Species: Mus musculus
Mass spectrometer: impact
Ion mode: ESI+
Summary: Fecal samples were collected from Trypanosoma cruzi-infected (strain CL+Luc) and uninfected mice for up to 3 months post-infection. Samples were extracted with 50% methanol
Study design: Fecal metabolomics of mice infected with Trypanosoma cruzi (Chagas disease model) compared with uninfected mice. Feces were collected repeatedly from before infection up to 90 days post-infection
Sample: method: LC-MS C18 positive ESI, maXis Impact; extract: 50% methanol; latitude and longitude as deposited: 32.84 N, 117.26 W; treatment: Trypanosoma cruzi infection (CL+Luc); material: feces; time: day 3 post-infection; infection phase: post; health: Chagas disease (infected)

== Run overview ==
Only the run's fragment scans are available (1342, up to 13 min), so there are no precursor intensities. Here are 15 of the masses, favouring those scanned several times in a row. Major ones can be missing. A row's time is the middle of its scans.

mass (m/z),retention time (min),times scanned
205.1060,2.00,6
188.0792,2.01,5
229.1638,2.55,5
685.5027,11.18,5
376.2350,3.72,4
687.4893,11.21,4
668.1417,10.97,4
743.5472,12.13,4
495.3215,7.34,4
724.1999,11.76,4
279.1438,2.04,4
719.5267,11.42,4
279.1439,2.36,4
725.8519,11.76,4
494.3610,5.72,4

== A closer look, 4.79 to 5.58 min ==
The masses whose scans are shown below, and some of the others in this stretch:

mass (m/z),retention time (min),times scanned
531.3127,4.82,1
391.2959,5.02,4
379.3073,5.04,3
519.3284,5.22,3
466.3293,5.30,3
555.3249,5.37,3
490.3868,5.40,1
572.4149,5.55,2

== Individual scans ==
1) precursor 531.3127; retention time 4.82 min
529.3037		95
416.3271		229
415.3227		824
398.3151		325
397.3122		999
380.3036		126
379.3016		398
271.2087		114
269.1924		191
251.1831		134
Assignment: Best ion formula, uncertain: C27H48O8P+. A better scan would help confirm this.

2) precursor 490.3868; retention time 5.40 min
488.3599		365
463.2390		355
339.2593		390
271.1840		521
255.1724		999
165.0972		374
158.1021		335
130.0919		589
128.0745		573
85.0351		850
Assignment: Best ion formula, uncertain: C30H52NO4+. A better scan would help confirm this. Some main peaks are unassigned, so the spectrum may be mixed.

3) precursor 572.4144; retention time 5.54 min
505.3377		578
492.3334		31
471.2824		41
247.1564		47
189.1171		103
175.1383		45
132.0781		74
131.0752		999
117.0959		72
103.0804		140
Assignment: Best ion formula, uncertain: C31H58NO8+. The call may need more than this one scan. Confidence 0.62.
Annotated peaks: 247.1564 = C12H23O5+

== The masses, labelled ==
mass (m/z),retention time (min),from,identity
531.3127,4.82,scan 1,tentatively C27H48O8P+
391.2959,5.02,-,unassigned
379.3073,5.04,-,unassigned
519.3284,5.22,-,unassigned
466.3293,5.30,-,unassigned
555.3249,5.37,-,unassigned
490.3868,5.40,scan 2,tentatively C30H52NO4+ (the spectrum may be mixed)
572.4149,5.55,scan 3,tentatively C31H58NO8+